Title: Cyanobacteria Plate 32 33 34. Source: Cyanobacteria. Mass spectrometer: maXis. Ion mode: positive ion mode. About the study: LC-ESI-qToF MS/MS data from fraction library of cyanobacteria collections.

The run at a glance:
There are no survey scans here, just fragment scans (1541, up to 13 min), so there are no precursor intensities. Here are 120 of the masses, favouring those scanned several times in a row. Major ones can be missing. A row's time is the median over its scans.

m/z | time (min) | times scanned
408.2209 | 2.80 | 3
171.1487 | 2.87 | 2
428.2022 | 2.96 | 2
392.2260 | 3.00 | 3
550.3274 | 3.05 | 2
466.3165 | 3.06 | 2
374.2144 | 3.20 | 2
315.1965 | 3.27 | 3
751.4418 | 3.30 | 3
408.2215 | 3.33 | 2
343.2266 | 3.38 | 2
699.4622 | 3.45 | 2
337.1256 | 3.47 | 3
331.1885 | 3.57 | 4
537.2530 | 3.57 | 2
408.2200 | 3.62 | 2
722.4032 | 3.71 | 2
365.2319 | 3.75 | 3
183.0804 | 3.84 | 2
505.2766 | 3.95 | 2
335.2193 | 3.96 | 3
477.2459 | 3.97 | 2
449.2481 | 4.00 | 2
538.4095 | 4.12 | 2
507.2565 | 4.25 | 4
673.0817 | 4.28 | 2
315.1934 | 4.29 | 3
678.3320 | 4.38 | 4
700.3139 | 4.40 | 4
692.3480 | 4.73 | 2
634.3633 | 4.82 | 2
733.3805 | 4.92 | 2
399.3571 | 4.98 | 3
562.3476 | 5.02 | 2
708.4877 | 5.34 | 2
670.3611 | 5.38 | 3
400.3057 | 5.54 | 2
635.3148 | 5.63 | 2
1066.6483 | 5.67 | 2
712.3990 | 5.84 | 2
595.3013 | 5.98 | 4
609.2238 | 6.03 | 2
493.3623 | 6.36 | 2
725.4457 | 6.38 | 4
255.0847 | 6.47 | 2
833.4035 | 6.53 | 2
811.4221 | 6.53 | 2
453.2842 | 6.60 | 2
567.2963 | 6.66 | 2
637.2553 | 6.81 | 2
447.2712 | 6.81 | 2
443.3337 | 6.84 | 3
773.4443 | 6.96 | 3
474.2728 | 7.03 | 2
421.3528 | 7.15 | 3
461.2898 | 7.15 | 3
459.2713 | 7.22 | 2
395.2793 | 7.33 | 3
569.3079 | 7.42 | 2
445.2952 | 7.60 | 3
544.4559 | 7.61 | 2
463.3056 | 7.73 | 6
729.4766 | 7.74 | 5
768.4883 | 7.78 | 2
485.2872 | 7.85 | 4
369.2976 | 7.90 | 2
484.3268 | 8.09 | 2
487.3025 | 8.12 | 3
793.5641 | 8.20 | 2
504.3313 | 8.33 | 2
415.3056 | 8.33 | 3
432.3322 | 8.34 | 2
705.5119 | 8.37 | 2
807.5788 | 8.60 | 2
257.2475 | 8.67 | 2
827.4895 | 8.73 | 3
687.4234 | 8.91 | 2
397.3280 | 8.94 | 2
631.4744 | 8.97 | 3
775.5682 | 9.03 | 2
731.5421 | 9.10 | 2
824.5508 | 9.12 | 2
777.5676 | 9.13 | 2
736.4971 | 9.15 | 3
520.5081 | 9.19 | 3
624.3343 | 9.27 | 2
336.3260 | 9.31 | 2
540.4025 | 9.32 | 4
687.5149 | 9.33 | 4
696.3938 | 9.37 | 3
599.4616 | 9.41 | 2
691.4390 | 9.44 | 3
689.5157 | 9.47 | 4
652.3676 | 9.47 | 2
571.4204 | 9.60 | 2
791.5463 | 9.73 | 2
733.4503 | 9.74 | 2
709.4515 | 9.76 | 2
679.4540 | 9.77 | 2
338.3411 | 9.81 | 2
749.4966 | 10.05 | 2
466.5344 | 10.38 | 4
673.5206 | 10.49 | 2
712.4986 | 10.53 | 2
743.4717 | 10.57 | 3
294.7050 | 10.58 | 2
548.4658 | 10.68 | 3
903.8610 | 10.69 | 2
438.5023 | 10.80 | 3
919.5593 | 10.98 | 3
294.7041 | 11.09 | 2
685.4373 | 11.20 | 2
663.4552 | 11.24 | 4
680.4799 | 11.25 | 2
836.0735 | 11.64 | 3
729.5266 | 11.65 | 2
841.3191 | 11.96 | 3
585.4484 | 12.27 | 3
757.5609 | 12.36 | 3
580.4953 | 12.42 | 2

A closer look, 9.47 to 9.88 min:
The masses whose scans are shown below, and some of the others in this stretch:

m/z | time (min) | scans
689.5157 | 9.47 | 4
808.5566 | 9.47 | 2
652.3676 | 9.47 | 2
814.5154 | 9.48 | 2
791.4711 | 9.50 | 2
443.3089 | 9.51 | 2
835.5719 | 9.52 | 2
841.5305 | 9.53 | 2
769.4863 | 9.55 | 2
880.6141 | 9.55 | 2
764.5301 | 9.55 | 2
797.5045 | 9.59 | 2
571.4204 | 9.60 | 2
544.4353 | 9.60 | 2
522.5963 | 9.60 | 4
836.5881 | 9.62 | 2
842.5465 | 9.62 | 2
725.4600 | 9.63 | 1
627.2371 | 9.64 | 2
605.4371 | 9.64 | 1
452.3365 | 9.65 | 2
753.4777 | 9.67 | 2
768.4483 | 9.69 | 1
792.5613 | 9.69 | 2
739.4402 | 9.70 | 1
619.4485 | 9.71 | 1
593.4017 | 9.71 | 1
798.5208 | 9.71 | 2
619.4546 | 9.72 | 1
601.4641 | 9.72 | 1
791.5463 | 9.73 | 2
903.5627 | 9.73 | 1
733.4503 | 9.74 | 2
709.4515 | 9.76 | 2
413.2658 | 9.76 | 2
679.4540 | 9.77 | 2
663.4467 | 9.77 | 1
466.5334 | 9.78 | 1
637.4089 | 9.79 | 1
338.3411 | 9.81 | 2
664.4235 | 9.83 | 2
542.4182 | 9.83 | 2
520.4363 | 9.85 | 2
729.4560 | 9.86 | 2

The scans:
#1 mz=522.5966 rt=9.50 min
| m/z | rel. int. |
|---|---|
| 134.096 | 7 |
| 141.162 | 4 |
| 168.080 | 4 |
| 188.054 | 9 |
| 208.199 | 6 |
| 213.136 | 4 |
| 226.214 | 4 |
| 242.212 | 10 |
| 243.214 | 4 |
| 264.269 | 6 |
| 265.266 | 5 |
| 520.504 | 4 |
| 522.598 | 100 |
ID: Ion formula probably C36H76N+.

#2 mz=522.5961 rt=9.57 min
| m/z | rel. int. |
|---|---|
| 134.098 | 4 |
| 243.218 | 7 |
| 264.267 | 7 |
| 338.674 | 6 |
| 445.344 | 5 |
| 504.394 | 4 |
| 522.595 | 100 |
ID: Ion formula probably C36H76N+.

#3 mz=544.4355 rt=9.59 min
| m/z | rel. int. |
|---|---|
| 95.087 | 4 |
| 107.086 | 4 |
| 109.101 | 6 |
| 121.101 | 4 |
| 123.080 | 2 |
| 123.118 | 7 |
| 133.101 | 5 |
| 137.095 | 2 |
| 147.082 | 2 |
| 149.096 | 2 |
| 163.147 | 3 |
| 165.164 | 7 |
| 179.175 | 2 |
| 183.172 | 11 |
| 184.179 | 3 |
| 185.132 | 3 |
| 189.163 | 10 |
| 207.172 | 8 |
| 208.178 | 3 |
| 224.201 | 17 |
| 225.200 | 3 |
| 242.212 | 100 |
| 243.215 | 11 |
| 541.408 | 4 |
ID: Ion formula probably C34H58NO4+.
Peak assignments: 109.101 C8H13+; 133.101 C10H13+; 165.164 C12H21+; 189.163 C14H21+; 224.201 C14H26NO+; 242.212 C14H28NO2+

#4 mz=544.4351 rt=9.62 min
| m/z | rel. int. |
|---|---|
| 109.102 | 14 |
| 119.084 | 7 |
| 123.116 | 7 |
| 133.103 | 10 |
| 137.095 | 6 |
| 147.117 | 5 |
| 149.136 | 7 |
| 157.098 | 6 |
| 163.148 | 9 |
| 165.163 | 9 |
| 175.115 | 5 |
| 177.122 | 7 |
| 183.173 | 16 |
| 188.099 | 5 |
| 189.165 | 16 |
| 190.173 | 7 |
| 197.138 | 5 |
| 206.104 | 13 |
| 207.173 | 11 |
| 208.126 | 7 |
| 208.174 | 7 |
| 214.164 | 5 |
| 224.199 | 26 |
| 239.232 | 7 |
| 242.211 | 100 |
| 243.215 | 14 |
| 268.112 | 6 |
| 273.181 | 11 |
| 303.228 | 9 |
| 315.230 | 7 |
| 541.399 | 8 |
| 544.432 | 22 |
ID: Ion formula probably C34H58NO4+.
Peak assignments: 109.102 C8H13+; 123.116 C9H15+; 137.095 C9H13O+; 147.117 C11H15+; 163.148 C12H19+; 165.163 C12H21+; 183.173 C12H23O+; 189.165 C14H21+; 207.173 C14H23O+; 242.211 C14H28NO2+; 315.230 C21H31O2+; 544.432 C34H58NO4+ (precursor)

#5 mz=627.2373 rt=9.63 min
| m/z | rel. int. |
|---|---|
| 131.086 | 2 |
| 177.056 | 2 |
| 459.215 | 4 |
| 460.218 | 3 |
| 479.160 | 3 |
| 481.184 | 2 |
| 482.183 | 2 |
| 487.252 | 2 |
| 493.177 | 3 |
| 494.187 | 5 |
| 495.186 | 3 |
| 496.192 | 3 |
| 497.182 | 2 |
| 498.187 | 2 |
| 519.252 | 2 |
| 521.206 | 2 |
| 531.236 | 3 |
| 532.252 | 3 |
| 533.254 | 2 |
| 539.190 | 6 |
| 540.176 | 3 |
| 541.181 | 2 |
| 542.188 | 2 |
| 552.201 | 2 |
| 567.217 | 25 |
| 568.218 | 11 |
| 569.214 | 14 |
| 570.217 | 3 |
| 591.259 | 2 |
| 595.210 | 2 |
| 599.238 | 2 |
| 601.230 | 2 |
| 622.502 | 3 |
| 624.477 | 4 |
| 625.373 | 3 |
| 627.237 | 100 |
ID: Mass differences fit C2H4O2 to 567.217. Small ions: 131.086 C10H11+. Formula: undetermined. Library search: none.

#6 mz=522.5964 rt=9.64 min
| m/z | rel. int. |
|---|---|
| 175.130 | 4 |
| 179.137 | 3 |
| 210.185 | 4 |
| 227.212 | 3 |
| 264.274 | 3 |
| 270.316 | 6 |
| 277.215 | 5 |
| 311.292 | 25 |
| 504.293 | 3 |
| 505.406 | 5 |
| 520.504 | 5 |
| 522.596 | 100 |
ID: Ion formula probably C36H76N+. A better scan would help confirm this.

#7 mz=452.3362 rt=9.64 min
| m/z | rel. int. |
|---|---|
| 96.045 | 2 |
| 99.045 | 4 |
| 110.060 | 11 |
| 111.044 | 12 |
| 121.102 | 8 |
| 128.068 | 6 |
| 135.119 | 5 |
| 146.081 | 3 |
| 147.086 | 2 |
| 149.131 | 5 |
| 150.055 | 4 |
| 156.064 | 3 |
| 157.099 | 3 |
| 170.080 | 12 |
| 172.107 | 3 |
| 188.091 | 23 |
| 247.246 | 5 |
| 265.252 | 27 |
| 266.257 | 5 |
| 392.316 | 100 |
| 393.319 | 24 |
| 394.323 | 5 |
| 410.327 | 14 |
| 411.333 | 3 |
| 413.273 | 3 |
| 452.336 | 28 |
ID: Ion formula probably C26H46NO5+.
Peak assignments: 110.060 C6H8NO+; 111.044 C6H7O2+; 121.102 C9H13+; 170.080 C8H12NO3+; 188.091 C8H14NO4+; 265.252 C18H33O+; 392.316 C24H42NO3+; 410.327 C24H44NO4+; 452.336 C26H46NO5+ (precursor)

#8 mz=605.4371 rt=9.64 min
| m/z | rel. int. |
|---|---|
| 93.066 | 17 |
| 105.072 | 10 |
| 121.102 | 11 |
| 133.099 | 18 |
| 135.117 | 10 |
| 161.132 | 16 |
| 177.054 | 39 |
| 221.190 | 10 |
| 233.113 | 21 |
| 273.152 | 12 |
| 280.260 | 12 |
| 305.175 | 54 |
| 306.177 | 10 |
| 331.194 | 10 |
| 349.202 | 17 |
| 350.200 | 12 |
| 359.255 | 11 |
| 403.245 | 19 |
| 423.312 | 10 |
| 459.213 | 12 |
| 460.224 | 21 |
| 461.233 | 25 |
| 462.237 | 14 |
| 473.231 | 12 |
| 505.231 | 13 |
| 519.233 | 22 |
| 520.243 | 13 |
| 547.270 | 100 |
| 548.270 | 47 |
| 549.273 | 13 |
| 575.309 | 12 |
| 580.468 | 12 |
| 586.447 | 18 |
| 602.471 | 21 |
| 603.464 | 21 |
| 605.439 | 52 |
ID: Small ions: 135.117 C10H15+, 121.102 C9H13+. Formula: undetermined. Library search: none.

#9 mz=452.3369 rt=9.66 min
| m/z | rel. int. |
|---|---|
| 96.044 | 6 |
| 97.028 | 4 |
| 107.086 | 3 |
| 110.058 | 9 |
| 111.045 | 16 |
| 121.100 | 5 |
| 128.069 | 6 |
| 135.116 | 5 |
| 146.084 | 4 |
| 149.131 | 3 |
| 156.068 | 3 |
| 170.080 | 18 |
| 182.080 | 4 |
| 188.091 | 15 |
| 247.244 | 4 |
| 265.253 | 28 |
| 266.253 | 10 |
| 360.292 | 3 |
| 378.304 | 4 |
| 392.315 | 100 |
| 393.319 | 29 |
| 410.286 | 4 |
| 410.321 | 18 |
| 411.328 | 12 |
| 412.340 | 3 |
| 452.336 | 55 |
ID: Ion formula probably C26H46NO5+.
Peak assignments: 96.044 C5H6NO+; 121.100 C9H13+; 135.116 C10H15+; 170.080 C8H12NO3+; 182.080 C9H12NO3+; 188.091 C8H14NO4+; 265.253 C18H33O+; 392.315 C24H42NO3+; 452.336 C26H46NO5+ (precursor)

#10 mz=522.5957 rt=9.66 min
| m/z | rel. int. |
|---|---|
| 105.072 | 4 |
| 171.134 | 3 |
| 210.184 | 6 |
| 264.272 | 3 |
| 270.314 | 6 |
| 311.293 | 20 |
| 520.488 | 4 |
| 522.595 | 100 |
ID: Ion formula probably C36H76N+. A better scan would help confirm this.

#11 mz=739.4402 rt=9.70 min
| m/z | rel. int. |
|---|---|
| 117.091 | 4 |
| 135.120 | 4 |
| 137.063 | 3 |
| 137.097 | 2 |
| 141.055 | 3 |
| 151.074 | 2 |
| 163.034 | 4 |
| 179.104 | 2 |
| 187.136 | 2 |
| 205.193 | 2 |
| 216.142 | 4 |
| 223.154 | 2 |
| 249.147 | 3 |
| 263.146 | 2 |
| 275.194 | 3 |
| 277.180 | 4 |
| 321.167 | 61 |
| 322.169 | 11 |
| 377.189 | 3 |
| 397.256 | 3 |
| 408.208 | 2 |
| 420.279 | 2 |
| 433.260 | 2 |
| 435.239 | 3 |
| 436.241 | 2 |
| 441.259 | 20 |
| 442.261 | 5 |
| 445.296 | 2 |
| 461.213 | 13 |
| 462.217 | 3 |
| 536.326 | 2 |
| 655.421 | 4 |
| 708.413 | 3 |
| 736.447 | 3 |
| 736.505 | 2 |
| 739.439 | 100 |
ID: Ion formula probably C41H64NaO10+.
Peak assignments: 117.091 C6H13O2+; 141.055 C7H9O3+; 249.147 C13H22NaO3+; 277.180 C17H25O3+; 435.239 C24H35O7+; 441.259 C25H38NaO5+; 461.213 C23H34NaO8+; 739.439 C41H64NaO10+ (precursor)

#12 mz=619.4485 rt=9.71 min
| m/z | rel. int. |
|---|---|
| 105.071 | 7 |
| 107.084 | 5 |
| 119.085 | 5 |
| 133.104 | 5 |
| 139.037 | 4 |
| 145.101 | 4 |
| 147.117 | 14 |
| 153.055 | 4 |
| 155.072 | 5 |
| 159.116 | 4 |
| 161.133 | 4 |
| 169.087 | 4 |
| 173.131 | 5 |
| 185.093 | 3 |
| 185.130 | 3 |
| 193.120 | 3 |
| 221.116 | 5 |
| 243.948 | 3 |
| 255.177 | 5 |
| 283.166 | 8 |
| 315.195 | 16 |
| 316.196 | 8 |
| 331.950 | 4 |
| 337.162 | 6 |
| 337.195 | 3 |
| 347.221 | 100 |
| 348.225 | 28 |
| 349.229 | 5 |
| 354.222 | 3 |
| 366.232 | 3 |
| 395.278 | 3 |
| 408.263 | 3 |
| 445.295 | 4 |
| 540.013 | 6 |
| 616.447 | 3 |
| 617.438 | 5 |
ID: Small ions: 147.117 C11H15+, 119.085 C9H11+. Formula: undetermined. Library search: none.

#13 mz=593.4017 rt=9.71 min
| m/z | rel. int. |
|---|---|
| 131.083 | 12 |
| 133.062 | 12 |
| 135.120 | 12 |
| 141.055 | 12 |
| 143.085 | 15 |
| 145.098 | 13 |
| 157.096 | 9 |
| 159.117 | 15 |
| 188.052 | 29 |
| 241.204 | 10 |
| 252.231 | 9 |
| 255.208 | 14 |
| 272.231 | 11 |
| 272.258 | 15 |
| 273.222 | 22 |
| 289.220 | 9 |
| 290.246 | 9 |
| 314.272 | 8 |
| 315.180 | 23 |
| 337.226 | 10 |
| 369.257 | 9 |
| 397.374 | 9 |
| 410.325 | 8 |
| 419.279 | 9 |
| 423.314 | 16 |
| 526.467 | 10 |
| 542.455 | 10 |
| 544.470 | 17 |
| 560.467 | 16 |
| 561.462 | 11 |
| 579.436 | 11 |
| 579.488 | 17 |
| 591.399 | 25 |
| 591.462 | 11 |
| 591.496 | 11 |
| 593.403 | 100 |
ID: Small ions: 159.117 C12H15+, 141.055 C7H9O3+. Formula: undetermined. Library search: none.

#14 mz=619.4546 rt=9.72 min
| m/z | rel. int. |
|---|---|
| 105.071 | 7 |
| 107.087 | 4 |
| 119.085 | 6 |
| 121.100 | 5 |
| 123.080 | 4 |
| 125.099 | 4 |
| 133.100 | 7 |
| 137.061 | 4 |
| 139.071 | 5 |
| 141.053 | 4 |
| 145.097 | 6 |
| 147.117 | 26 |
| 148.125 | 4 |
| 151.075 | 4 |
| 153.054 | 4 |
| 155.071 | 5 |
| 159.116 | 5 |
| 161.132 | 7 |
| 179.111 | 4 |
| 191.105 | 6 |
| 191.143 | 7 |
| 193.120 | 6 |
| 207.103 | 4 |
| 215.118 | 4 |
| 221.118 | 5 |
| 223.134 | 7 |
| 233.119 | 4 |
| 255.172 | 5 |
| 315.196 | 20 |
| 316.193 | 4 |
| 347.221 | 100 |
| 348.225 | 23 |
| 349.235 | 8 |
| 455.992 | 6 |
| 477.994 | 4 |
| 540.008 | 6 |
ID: Small ions: 161.132 C12H17+, 147.117 C11H15+, 145.097 C6H13N2O2+, 119.085 C9H11+, 105.071 C8H9+. Candidate ion formulas, none certain: C35H64NaO7+ 0.19. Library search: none.

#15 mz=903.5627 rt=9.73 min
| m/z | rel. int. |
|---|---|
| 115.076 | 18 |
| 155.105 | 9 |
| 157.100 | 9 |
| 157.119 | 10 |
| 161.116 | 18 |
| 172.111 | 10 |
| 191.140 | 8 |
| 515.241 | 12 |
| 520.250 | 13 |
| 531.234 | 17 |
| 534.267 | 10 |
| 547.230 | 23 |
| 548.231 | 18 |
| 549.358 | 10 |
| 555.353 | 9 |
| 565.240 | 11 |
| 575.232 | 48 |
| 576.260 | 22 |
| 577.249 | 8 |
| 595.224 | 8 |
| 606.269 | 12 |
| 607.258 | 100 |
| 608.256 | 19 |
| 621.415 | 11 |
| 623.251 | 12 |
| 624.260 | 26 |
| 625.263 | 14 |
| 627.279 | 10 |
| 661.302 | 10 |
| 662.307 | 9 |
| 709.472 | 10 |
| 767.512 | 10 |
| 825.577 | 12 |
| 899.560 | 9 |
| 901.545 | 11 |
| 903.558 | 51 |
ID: Ion formula probably C55H75N4O7+. This spectrum alone may not be enough to confirm it.
Peak assignments: 115.076 C6H11O2+; 161.116 C8H17O3+; 172.111 C12H14N+; 520.250 C34H34NO4+; 531.234 C32H35O7+; 534.267 C35H36NO4+; 548.231 C34H32N2O5+•; 555.353 C31H47N4O5+; 575.232 C34H31N4O5+; 606.269 C37H38N2O6+•; 607.258 C35H35N4O6+; 623.251 C35H35N4O7+; 624.260 C35H36N4O7+•; 625.263 C35H37N4O7+; 627.279 C35H39N4O7+; 661.302 C39H41N4O6+; 662.307 C41H44NO7+; 903.558 C55H75N4O7+ (precursor)

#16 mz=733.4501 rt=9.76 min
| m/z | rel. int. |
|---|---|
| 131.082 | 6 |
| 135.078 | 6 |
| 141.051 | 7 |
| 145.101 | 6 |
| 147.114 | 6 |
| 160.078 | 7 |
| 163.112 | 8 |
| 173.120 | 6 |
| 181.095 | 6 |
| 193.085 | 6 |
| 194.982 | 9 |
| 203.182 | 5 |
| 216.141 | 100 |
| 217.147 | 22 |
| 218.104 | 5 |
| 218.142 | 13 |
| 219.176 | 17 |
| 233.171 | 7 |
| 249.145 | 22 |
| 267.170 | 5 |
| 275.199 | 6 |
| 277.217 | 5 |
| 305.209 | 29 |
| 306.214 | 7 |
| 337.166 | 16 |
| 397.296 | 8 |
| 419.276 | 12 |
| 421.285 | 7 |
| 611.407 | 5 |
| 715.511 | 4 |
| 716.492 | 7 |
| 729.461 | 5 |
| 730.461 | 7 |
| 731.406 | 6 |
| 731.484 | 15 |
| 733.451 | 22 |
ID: Small ions: 163.112 C11H15O+, 145.101 C11H13+. Formula: undetermined. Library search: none.

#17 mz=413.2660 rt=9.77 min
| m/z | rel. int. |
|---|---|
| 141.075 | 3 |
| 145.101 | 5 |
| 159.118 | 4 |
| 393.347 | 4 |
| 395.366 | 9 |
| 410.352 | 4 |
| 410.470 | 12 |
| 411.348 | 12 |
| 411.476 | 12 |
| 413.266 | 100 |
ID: The ion is C24H38NaO4+. A better scan would help confirm this.

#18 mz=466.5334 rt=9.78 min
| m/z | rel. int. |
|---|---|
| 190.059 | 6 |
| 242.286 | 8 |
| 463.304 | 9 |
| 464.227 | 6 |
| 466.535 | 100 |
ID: Ion formula probably C32H68N+. A better scan would help confirm this.

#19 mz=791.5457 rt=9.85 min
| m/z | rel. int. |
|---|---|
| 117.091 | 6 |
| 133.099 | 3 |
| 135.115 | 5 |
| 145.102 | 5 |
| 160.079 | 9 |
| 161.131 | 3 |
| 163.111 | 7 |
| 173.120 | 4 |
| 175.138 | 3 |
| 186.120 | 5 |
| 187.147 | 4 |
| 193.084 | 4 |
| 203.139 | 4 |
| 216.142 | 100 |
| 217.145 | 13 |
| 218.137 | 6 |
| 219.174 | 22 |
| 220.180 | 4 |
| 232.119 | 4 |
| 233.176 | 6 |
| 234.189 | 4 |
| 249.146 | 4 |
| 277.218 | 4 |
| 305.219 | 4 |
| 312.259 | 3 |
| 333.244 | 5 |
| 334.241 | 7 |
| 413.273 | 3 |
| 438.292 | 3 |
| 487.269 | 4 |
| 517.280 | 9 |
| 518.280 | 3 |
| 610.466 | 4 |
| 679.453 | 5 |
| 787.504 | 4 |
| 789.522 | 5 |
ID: Small ions: 145.102 C11H13+, 117.091 C6H13O2+. Formula: undetermined. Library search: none.

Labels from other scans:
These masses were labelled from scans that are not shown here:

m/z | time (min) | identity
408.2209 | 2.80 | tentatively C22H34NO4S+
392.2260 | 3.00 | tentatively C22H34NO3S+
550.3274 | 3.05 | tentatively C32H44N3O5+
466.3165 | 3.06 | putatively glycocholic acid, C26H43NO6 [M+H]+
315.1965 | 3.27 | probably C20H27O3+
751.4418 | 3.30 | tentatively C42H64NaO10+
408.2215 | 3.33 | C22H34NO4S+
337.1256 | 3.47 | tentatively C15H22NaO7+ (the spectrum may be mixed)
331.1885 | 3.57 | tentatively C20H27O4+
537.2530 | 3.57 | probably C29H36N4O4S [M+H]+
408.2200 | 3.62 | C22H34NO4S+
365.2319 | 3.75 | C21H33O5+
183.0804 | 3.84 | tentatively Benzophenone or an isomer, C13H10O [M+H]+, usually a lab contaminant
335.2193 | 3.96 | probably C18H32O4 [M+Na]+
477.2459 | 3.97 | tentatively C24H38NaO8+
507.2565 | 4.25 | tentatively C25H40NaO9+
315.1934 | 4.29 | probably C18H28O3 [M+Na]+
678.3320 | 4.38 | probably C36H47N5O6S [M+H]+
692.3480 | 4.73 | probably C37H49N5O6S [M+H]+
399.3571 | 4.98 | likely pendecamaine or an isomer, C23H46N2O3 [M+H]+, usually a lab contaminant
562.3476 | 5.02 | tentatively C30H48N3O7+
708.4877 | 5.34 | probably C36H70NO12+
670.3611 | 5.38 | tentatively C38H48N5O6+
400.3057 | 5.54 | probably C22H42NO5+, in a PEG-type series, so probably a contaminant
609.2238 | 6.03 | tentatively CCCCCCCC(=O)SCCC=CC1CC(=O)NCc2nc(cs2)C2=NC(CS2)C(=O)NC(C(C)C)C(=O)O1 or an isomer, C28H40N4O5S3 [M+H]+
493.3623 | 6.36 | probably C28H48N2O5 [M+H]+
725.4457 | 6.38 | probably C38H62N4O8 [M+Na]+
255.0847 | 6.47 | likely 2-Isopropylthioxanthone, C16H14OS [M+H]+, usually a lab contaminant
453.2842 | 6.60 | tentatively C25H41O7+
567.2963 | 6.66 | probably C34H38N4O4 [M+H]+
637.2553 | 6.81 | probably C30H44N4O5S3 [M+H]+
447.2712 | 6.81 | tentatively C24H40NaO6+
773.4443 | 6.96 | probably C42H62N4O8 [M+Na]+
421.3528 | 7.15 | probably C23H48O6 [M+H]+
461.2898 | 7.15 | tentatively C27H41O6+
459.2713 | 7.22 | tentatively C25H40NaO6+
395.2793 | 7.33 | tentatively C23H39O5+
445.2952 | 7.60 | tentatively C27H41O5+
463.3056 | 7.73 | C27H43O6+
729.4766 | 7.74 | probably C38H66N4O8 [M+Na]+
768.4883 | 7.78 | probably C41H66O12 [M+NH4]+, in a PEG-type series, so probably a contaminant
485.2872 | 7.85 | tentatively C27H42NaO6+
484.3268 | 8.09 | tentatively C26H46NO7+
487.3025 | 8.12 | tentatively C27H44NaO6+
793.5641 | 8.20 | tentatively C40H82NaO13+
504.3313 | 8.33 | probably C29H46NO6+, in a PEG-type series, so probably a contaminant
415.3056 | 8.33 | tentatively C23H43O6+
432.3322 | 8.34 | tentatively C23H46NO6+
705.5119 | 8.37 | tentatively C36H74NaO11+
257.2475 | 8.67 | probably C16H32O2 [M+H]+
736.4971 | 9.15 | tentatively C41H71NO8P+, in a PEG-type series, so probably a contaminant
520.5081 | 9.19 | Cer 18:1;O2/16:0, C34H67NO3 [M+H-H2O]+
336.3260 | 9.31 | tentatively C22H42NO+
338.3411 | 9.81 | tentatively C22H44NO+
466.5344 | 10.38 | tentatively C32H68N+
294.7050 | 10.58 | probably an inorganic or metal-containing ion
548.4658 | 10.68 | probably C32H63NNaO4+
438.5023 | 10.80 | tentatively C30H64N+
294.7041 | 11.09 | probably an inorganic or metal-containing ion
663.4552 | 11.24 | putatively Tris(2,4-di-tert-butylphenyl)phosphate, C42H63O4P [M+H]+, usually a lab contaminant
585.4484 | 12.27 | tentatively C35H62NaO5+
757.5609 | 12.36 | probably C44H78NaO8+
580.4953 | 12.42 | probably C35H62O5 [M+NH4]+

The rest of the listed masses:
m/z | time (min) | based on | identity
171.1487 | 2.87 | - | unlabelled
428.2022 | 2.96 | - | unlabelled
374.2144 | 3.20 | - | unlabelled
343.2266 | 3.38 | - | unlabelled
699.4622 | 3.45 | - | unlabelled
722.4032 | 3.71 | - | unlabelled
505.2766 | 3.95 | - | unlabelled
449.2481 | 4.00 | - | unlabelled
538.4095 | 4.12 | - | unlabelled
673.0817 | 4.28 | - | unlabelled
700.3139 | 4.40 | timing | probably [M+Na]+ of the molecule that gives 678.3320 (C36H47N5O6S)
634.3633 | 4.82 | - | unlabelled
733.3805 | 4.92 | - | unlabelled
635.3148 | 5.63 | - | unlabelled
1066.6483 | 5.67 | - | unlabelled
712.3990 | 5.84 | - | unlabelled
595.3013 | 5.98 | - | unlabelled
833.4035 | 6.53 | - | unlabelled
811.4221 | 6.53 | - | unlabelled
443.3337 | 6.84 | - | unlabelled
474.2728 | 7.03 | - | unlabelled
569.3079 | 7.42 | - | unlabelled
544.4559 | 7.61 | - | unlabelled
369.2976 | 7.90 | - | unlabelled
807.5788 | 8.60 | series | likely an ethoxylated polymer, one of a series with steps of C2H4O
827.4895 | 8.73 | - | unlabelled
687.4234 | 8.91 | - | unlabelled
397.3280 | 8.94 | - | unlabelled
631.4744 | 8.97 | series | likely an ethoxylated polymer, one of a series with steps of C2H4O
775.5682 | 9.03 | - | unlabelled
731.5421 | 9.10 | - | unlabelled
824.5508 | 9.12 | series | likely an ethoxylated polymer, one of a series with steps of C2H4O
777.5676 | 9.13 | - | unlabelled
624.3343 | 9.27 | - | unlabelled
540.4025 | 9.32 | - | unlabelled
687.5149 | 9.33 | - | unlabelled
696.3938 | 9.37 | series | likely an ethoxylated polymer, one of a series with steps of C2H4O
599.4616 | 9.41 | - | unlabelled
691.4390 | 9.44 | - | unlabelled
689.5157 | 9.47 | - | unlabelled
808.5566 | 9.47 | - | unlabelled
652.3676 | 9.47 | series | likely an ethoxylated polymer, one of a series with steps of C2H4O
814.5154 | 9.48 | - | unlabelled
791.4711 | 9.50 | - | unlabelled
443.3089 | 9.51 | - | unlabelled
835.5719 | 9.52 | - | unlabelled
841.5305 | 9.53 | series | likely an ethoxylated polymer, one of a series with steps of C2H4O
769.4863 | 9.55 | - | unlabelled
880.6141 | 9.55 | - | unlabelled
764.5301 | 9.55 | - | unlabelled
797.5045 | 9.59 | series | likely an ethoxylated polymer, one of a series with steps of C2H4O
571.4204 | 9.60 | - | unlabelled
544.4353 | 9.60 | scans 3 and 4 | tentatively C34H58NO4+
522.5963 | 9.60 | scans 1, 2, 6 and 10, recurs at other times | tentatively C36H76N+ (perhaps background, or a peak's tail)
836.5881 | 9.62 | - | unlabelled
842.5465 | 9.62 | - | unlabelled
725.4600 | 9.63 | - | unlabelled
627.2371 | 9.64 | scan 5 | unlabelled
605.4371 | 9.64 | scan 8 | unlabelled
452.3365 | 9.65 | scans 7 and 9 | tentatively C26H46NO5+
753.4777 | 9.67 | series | likely an ethoxylated polymer, one of a series with steps of C2H4O
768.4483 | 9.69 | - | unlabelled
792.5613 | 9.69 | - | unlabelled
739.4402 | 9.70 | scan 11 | tentatively C41H64NaO10+
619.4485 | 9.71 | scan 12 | unlabelled
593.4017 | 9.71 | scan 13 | unlabelled
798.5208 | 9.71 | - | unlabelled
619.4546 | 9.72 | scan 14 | unlabelled
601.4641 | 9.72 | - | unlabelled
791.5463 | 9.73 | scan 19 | unlabelled
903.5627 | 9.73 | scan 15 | tentatively C55H75N4O7+
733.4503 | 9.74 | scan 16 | unlabelled
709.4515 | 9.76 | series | likely an ethoxylated polymer, one of a series with steps of C2H4O
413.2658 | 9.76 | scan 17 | probably C24H38NaO4+
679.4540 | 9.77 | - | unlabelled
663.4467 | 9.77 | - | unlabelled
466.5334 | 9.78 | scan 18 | tentatively C32H68N+
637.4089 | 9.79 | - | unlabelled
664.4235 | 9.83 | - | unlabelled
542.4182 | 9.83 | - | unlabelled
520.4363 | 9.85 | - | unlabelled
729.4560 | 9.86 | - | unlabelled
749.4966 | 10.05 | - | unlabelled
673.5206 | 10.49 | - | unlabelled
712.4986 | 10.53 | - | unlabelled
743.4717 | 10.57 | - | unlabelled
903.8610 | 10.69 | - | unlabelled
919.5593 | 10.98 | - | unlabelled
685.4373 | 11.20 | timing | probably [M+Na]+ of the molecule that gives 663.4552 (putatively Tris(2,4-di-tert-butylphenyl)phosphate), usually a lab contaminant
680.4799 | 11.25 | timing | probably [M+NH4]+ of the molecule that gives 663.4552 (putatively Tris(2,4-di-tert-butylphenyl)phosphate), usually a lab contaminant
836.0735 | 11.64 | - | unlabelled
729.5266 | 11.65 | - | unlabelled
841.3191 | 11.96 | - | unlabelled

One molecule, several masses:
- At 4.38 min, 2 masses probably come from one molecule, C36H47N5O6S: 678.3320 [M+H]+ and 700.3139 [M+Na]+.
- At 11.24 min, 3 masses probably come from one molecule, putatively Tris(2,4-di-tert-butylphenyl)phosphate (C42H63O4P), usually a lab contaminant: 663.4552 [M+H]+, 685.4373 [M+Na]+ and 680.4799 [M+NH4]+.